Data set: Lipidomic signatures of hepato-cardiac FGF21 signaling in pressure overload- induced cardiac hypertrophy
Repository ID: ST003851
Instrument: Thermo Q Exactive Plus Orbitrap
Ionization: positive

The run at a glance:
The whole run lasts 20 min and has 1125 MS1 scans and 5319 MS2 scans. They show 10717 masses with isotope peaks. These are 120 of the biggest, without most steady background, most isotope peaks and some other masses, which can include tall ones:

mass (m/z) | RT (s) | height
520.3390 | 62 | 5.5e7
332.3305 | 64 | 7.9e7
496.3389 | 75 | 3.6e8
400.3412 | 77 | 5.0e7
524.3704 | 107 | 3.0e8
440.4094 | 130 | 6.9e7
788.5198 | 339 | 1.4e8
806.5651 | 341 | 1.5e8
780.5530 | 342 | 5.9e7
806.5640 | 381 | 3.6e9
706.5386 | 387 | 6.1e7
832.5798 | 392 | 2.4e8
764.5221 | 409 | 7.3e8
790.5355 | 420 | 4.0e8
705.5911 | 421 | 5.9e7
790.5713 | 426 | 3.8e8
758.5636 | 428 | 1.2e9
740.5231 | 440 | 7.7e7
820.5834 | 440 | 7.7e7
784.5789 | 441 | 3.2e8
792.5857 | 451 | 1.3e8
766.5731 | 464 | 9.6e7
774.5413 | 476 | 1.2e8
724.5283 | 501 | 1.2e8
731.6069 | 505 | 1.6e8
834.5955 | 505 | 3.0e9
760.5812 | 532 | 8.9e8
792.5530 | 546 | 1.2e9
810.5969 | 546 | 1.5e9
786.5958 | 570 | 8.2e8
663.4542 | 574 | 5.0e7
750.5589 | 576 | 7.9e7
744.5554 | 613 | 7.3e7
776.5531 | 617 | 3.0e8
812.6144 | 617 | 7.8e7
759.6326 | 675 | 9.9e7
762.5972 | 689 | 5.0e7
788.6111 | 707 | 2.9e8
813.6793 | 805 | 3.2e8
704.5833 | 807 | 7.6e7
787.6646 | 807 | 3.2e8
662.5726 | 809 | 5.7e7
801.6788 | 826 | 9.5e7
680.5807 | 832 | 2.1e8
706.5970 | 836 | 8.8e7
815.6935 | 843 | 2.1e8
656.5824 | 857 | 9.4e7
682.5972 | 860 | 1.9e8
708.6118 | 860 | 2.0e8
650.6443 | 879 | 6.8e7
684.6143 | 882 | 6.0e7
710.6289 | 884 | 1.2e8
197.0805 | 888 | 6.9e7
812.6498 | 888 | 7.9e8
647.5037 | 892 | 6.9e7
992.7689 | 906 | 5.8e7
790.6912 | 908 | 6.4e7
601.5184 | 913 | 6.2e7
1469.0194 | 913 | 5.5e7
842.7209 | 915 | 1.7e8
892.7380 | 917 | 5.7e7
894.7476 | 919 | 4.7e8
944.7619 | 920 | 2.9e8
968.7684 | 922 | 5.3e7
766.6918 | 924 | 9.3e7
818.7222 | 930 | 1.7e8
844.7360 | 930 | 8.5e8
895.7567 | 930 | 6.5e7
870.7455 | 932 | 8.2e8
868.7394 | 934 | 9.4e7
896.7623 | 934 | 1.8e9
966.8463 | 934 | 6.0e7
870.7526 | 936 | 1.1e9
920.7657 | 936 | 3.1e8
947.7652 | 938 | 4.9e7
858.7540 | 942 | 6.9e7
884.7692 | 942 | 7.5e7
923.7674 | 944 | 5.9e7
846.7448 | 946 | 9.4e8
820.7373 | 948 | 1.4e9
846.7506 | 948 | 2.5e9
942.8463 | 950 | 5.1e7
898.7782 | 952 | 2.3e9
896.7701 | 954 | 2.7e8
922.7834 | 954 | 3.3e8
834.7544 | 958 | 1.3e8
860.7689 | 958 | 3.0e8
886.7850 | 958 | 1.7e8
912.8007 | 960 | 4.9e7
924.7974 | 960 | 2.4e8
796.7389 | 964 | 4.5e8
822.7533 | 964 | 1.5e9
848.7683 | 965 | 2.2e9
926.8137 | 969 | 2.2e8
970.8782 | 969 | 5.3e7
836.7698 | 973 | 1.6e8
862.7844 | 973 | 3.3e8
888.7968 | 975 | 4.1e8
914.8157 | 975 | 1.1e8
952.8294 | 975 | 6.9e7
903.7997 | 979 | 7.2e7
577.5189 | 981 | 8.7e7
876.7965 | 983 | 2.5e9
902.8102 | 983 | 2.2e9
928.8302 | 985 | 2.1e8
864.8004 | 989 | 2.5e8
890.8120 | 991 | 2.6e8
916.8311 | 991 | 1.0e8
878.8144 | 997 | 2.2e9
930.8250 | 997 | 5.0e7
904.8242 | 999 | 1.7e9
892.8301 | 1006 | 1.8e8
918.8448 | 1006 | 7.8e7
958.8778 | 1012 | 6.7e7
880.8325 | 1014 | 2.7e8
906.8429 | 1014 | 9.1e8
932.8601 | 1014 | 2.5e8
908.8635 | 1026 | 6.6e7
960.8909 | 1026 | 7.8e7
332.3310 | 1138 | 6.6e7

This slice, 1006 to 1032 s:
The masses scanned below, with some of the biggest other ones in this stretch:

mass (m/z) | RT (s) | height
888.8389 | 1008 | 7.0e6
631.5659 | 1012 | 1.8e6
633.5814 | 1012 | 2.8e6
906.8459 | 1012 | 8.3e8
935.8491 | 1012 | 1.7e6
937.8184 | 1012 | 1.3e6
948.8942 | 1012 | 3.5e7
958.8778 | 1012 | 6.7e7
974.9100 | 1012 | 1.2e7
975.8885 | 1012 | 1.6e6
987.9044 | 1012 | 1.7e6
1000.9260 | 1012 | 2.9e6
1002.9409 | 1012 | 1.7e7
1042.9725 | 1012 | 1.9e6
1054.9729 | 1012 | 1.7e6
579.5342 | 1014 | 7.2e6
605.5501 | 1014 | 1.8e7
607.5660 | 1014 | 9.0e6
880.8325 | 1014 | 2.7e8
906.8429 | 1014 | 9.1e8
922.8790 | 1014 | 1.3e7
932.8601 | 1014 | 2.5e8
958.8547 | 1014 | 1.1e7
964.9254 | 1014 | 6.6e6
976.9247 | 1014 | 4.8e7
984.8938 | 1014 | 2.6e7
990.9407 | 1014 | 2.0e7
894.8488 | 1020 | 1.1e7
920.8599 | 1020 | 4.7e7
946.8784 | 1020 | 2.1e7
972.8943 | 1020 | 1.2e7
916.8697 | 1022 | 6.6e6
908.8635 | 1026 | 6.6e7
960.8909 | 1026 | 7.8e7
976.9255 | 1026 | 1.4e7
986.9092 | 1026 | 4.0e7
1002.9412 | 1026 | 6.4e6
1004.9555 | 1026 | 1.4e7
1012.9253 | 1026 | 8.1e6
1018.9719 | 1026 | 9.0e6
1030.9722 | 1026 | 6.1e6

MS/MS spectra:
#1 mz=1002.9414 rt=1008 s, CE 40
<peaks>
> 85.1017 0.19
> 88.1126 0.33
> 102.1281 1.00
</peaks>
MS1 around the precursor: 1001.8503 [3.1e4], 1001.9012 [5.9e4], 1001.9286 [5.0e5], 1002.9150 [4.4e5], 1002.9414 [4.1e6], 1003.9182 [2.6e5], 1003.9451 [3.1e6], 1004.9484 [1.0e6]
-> Tentative composition C64H124NO6+. A better scan would help confirm this. (p = 0.82).
Annotated peaks:
m/z 85.1017 C6H13+

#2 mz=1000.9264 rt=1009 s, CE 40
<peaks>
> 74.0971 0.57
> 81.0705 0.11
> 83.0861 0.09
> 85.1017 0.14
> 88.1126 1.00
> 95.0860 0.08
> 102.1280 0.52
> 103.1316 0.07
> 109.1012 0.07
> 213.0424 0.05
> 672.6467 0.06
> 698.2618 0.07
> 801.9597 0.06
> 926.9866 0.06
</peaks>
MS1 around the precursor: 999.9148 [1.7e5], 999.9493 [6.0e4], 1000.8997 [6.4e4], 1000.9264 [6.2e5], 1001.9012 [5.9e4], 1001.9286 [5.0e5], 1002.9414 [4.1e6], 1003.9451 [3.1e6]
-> Tentative composition C64H122NO6+. (p = 0.72).
Annotated peaks:
m/z 109.1012 C8H13+
m/z 95.0860 C7H11+
m/z 85.1017 C6H13+
m/z 83.0861 C6H11+
m/z 81.0705 C6H9+

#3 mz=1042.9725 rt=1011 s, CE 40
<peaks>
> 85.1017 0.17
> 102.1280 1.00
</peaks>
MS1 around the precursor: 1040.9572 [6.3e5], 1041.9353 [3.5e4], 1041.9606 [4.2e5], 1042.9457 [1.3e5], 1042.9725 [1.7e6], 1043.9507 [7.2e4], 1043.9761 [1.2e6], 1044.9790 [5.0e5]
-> Ion formula C67H128NO6+; adduct and structure open. (p = 0.90). Likely class: Glycerolipids.
Annotated peaks:
m/z 85.1017 C6H13+

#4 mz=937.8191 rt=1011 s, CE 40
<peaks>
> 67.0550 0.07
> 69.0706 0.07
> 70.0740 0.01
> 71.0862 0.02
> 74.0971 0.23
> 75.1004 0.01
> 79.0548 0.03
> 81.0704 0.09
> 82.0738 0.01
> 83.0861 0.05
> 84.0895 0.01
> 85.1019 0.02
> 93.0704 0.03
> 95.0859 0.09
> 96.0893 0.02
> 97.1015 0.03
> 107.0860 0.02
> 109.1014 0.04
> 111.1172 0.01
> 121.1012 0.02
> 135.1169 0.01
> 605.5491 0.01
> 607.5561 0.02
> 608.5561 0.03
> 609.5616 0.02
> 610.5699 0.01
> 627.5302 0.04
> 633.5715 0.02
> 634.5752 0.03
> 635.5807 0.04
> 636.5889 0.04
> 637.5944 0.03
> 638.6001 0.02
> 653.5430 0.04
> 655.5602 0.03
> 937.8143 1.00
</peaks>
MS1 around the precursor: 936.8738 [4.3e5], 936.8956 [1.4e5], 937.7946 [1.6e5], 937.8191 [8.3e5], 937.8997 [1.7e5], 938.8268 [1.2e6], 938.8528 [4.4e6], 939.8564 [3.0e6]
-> By mass alone: 121.1012 C9H13+, 109.1014 C8H13+, 107.0860 C8H11+, 97.1015 C7H13+, 95.0859 C7H11+, 93.0704 C7H9+, 85.1019 C6H13+, 83.0861 C6H11+, 81.0704 C6H9+, 79.0548 C6H7+, 74.0971 C4H12N+, 71.0862 C5H11+, 69.0706 C5H9+, 67.0550 C5H7+. No confident formula. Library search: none.

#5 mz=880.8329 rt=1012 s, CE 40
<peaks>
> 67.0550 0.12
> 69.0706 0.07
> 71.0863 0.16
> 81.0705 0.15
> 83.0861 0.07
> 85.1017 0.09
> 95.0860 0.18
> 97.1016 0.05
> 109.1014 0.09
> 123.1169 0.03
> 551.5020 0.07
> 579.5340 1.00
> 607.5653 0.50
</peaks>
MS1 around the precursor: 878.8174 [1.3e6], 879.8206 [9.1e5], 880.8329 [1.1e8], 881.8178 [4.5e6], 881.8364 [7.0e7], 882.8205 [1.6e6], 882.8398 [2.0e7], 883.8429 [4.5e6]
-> Level 3: TG 52:0 | C55H106O6 | [M+NH4]+.
Annotated peaks:
m/z 607.5653 C39H75O4+
m/z 579.5340 C37H71O4+
m/z 551.5020 C35H67O4+
m/z 109.1014 C8H13+
m/z 97.1016 C7H13+
m/z 95.0860 C7H11+
m/z 85.1017 C6H13+
m/z 83.0861 C6H11+
m/z 81.0705 C6H9+
m/z 71.0863 C5H11+
m/z 69.0706 C5H9+
m/z 67.0550 C5H7+

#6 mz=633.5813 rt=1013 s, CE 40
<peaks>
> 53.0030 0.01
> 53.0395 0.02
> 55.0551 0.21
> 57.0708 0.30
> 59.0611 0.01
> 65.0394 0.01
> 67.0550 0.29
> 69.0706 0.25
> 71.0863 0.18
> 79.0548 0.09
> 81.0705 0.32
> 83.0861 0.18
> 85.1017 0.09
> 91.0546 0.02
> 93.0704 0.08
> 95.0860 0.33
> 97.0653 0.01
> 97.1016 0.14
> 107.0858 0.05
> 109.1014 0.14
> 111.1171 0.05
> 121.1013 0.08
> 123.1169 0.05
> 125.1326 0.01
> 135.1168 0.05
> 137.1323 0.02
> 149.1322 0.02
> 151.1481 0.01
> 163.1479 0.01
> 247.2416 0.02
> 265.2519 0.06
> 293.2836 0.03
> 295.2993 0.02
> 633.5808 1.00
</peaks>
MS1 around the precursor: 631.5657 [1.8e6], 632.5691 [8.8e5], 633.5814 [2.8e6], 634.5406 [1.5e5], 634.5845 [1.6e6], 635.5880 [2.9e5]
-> Tentative composition C41H77O4+.
Annotated peaks:
m/z 633.5808 C41H77O4+ precursor
m/z 295.2993 C20H39O+
m/z 293.2836 C20H37O+
m/z 265.2519 C18H33O+
m/z 247.2416 C18H31+
m/z 149.1322 C11H17+
m/z 137.1323 C10H17+
m/z 135.1168 C10H15+
m/z 123.1169 C9H15+
m/z 121.1013 C9H13+
m/z 111.1171 C8H15+
m/z 109.1014 C8H13+
m/z 107.0858 C8H11+
m/z 97.1016 C7H13+
m/z 95.0860 C7H11+
m/z 93.0704 C7H9+
m/z 91.0546 C7H7+
m/z 85.1017 C6H13+
m/z 83.0861 C6H11+
m/z 81.0705 C6H9+
m/z 79.0548 C6H7+
m/z 71.0863 C5H11+
m/z 69.0706 C5H9+
m/z 67.0550 C5H7+
m/z 65.0394 C5H5+
m/z 57.0708 C4H9+
m/z 55.0551 C4H7+
m/z 53.0395 C4H5+

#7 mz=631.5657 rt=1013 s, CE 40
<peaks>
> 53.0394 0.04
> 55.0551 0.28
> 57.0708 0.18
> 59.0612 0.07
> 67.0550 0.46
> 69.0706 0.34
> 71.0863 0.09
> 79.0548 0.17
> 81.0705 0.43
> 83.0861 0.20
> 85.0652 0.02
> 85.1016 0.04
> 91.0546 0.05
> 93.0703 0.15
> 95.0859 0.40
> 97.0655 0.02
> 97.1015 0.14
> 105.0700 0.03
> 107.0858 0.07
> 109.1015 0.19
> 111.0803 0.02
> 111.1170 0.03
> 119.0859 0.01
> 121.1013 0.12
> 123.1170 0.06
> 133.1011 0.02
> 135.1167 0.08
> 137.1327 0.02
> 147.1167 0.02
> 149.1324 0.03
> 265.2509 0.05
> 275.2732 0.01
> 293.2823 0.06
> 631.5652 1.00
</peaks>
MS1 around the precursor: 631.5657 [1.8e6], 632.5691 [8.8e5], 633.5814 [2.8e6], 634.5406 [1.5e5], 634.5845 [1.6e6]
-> Tentative composition C41H75O4+.
Annotated peaks:
m/z 631.5652 C41H75O4+ precursor
m/z 149.1324 C11H17+
m/z 137.1327 C10H17+
m/z 135.1167 C10H15+
m/z 133.1011 C10H13+
m/z 123.1170 C9H15+
m/z 121.1013 C9H13+
m/z 111.1170 C8H15+
m/z 109.1015 C8H13+
m/z 107.0858 C8H11+
m/z 105.0700 C8H9+
m/z 97.1015 C7H13+
m/z 97.0655 C6H9O+
m/z 95.0859 C7H11+
m/z 93.0703 C7H9+
m/z 91.0546 C7H7+
m/z 85.1016 C6H13+
m/z 83.0861 C6H11+
m/z 81.0705 C6H9+
m/z 79.0548 C6H7+
m/z 71.0863 C5H11+
m/z 69.0706 C5H9+
m/z 67.0550 C5H7+
m/z 57.0708 C4H9+
m/z 55.0551 C4H7+
m/z 53.0394 C4H5+

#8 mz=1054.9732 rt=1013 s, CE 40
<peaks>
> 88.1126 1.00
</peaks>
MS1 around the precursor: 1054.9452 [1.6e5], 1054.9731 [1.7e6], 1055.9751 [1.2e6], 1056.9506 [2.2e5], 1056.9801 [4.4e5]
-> Tentative composition C68H128NO6+. A better scan would help confirm this. (p = 0.82)

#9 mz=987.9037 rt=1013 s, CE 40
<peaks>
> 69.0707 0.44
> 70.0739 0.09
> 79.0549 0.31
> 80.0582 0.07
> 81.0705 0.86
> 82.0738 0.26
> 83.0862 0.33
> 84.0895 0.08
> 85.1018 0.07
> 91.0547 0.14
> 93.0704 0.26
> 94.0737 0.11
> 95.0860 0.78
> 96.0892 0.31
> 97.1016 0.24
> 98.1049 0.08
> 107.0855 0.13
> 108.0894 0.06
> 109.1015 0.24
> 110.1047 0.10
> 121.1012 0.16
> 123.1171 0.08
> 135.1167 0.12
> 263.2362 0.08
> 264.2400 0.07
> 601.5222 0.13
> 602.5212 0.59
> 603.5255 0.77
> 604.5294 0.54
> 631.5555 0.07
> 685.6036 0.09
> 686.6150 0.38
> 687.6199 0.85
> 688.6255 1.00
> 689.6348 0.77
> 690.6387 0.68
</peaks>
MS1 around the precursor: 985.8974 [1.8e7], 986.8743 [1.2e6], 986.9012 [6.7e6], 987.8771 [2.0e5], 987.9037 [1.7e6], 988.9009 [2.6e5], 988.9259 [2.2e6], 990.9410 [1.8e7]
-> Tentative composition C62H119N2O6+. Another ion of the same compound would help confirm this. (p = 0.90).
Annotated peaks:
m/z 690.6387 C44H84NO4+
m/z 689.6348 C44H83NO4+•
m/z 688.6255 C44H82NO4+
m/z 687.6199 C44H81NO4+•
m/z 686.6150 C44H80NO4+
m/z 604.5294 C38H70NO4+
m/z 603.5255 C38H69NO4+•
m/z 601.5222 C39H69O4+
m/z 263.2362 C18H31O+
m/z 135.1167 C10H15+
m/z 123.1171 C9H15+
m/z 121.1012 C9H13+
m/z 109.1015 C8H13+
m/z 107.0855 C8H11+
m/z 97.1016 C7H13+
m/z 95.0860 C7H11+
m/z 93.0704 C7H9+
m/z 91.0547 C7H7+
m/z 85.1018 C6H13+
m/z 83.0862 C6H11+
m/z 81.0705 C6H9+
m/z 79.0549 C6H7+
m/z 69.0707 C5H9+

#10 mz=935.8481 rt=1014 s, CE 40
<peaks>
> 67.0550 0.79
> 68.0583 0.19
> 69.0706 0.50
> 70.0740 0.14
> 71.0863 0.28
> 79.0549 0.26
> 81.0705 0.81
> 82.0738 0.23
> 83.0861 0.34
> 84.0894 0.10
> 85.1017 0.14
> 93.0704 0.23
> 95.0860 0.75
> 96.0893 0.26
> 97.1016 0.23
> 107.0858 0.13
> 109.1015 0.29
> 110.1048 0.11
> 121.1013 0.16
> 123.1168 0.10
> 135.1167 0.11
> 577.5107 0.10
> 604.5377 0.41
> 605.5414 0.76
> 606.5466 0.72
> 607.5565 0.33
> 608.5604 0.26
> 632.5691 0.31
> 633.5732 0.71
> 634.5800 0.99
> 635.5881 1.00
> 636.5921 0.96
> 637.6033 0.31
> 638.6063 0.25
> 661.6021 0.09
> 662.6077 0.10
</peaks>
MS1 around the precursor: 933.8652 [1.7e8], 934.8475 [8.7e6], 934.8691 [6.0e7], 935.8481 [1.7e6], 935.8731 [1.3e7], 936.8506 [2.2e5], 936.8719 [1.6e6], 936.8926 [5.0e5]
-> By mass alone: 135.1167 C10H15+, 123.1168 C9H15+, 121.1013 C9H13+, 109.1015 C8H13+, 107.0858 C8H11+, 97.1016 C7H13+, 95.0860 C7H11+, 93.0704 C7H9+, 85.1017 C6H13+, 83.0861 C6H11+, 81.0705 C6H9+, 79.0549 C6H7+, 71.0863 C5H11+, 69.0706 C5H9+, 67.0550 C5H7+. No confident formula. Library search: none. The spectrum may be mixed.

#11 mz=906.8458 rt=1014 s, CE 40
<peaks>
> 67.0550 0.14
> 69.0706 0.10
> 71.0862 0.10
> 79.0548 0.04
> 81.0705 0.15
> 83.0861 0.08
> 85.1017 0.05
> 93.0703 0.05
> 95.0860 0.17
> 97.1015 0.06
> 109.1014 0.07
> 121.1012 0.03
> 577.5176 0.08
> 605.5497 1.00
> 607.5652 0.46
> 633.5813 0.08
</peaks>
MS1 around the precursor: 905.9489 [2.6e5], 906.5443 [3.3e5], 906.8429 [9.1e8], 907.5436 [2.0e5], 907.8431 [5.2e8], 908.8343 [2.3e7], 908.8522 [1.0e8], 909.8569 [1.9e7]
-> Level 3: TG 54:1 | C57H108O6 | [M+NH4]+.
Annotated peaks:
m/z 633.5813 C41H77O4+
m/z 607.5652 C39H75O4+
m/z 605.5497 C39H73O4+
m/z 577.5176 C37H69O4+
m/z 109.1014 C8H13+
m/z 97.1015 C7H13+
m/z 95.0860 C7H11+
m/z 93.0703 C7H9+
m/z 85.1017 C6H13+
m/z 83.0861 C6H11+
m/z 81.0705 C6H9+
m/z 71.0862 C5H11+
m/z 69.0706 C5H9+
m/z 67.0550 C5H7+

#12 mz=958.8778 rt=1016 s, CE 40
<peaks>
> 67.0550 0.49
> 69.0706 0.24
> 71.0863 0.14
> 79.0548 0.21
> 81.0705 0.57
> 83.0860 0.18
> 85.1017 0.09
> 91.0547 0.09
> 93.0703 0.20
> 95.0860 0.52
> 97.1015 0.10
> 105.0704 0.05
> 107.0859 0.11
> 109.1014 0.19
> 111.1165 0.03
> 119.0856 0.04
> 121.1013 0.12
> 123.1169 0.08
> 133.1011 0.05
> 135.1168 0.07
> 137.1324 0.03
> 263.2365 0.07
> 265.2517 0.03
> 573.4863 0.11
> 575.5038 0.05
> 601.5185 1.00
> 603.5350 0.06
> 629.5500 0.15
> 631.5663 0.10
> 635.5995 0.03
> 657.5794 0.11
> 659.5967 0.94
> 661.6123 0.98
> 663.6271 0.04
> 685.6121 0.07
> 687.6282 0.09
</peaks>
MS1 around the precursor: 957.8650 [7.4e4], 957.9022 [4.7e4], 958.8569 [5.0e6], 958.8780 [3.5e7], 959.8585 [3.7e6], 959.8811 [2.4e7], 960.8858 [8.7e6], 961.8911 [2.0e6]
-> triacylglycerol; TG 58:3; C61H112O6; [M+NH4]+. Sum composition; the individual chains are not resolved.
Annotated peaks:
m/z 687.6282 C45H83O4+
m/z 685.6121 C45H81O4+
m/z 661.6123 C43H81O4+
m/z 659.5967 C43H79O4+
m/z 631.5663 C41H75O4+
m/z 629.5500 C41H73O4+
m/z 603.5350 C39H71O4+
m/z 601.5185 C39H69O4+
m/z 575.5038 C37H67O4+
m/z 573.4863 C37H65O4+
m/z 263.2365 C18H31O+
m/z 135.1168 C10H15+
m/z 133.1011 C10H13+
m/z 123.1169 C9H15+
m/z 121.1013 C9H13+
m/z 109.1014 C8H13+
m/z 107.0859 C8H11+
m/z 105.0704 C8H9+
m/z 97.1015 C7H13+
m/z 95.0860 C7H11+
m/z 93.0703 C7H9+
m/z 91.0547 C7H7+
m/z 85.1017 C6H13+
m/z 83.0860 C6H11+
m/z 81.0705 C6H9+
m/z 79.0548 C6H7+
m/z 71.0863 C5H11+
m/z 69.0706 C5H9+
m/z 67.0550 C5H7+

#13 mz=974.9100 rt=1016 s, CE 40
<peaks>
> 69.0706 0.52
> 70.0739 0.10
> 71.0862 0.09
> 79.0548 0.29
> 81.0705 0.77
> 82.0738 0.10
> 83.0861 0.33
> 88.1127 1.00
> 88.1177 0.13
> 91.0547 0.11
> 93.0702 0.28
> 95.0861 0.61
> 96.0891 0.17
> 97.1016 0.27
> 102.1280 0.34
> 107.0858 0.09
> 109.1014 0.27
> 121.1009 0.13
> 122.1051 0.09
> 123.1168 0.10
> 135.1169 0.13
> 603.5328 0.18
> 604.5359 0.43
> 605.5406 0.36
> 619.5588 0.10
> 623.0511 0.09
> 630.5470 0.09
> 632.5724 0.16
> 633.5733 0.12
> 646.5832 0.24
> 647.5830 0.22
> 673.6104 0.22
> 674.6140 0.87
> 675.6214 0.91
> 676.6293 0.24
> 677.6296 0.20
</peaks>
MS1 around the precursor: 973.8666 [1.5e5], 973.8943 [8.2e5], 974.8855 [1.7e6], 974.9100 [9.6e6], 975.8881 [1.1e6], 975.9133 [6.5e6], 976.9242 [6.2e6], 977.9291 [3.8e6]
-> Ion formula C62H120NO6+; adduct and structure open. (p = 0.99). Likely class: Glycerolipids.
Annotated peaks:
m/z 676.6293 C43H82NO4+
m/z 675.6214 C43H81NO4+•
m/z 674.6140 C43H80NO4+
m/z 647.5830 C41H77NO4+•
m/z 646.5832 C41H76NO4+
m/z 633.5733 C40H75NO4+•
m/z 632.5724 C41H76O4+•
m/z 605.5406 C38H71NO4+•
m/z 604.5359 C38H70NO4+
m/z 135.1169 C10H15+
m/z 123.1168 C9H15+
m/z 121.1009 C9H13+
m/z 109.1014 C8H13+
m/z 107.0858 C8H11+
m/z 97.1016 C7H13+
m/z 95.0861 C7H11+
m/z 93.0702 C7H9+
m/z 91.0547 C7H7+
m/z 83.0861 C6H11+
m/z 81.0705 C6H9+
m/z 79.0548 C6H7+
m/z 71.0862 C5H11+
m/z 69.0706 C5H9+

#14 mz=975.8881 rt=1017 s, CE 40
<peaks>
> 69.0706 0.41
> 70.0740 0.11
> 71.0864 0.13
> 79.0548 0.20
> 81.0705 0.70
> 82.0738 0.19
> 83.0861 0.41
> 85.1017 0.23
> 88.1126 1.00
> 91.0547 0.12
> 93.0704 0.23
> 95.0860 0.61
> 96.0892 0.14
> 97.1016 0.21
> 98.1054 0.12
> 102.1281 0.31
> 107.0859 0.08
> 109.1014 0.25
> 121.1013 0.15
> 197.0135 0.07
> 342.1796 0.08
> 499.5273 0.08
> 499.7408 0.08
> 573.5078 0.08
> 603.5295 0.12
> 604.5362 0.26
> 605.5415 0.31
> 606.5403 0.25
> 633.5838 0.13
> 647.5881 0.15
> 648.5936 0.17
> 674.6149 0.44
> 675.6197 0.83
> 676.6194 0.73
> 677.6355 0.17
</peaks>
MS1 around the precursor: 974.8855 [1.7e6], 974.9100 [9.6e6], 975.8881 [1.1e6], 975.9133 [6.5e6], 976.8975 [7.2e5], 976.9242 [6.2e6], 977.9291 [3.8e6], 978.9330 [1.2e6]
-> By mass alone: 121.1013 C9H13+, 109.1014 C8H13+, 107.0859 C8H11+, 102.1281 C6H16N+, 97.1016 C7H13+, 95.0860 C7H11+, 93.0704 C7H9+, 91.0547 C7H7+, 88.1126 C5H14N+, 85.1017 C6H13+, 83.0861 C6H11+, 81.0705 C6H9+, 79.0548 C6H7+, 71.0864 C5H11+, 69.0706 C5H9+. No confident formula. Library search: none. The spectrum may be mixed.

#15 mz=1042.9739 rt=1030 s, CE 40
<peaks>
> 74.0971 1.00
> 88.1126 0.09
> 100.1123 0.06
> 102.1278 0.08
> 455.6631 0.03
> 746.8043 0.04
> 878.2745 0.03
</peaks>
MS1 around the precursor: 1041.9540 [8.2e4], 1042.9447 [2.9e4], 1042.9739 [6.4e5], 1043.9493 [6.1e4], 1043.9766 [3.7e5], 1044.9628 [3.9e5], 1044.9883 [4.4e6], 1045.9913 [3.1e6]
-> Tentative composition C67H128NO6+. (p = 0.83)

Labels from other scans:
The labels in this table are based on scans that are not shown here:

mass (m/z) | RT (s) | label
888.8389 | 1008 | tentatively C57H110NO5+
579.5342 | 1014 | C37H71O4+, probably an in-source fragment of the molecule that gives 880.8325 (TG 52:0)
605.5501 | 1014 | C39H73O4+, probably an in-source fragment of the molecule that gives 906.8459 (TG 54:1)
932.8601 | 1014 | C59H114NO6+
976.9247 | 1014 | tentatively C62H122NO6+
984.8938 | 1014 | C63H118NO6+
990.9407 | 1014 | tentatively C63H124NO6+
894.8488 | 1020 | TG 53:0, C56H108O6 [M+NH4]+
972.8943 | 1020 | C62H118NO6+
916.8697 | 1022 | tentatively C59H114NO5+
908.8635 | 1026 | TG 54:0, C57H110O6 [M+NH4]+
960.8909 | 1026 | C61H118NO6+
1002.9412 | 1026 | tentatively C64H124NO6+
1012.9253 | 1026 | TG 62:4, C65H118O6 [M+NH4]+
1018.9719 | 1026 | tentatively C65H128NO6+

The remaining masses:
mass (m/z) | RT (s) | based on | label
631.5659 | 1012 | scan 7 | tentatively C41H75O4+
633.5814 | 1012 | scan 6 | tentatively C41H77O4+
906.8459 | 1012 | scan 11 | TG 54:1, C57H108O6 [M+NH4]+
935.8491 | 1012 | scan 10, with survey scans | probably an isotope peak of 932.8422
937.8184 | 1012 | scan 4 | unknown
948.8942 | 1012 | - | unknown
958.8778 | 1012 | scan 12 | TG 58:3, C61H112O6 [M+NH4]+
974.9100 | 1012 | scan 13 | C62H120NO6+
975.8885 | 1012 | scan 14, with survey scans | probably an isotope peak of 974.8862
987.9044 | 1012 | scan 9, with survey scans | probably an isotope peak of 984.8938, and not the ion that its scan alone suggests
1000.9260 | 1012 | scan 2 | tentatively C64H122NO6+
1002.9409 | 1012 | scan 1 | tentatively C64H124NO6+
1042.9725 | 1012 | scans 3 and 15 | C67H128NO6+
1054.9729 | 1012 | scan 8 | tentatively C68H128NO6+
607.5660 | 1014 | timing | probably an in-source fragment of the molecule that gives 906.8459 (TG 54:1)
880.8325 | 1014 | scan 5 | TG 52:0, C55H106O6 [M+NH4]+
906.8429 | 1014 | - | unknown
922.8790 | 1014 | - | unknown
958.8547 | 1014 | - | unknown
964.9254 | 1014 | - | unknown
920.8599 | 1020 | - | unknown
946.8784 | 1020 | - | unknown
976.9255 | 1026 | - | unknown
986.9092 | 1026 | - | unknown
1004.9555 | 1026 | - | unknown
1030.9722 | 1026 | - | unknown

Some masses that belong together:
- At 1012 s, 3 masses probably come from one molecule, TG 54:1 (C57H108O6): 906.8459 [M+NH4]+, 605.5501 fragment and 607.5660 fragment.
- At 1014 s, 2 masses probably come from one molecule, TG 52:0 (C55H106O6): 880.8325 [M+NH4]+ and 579.5342 fragment.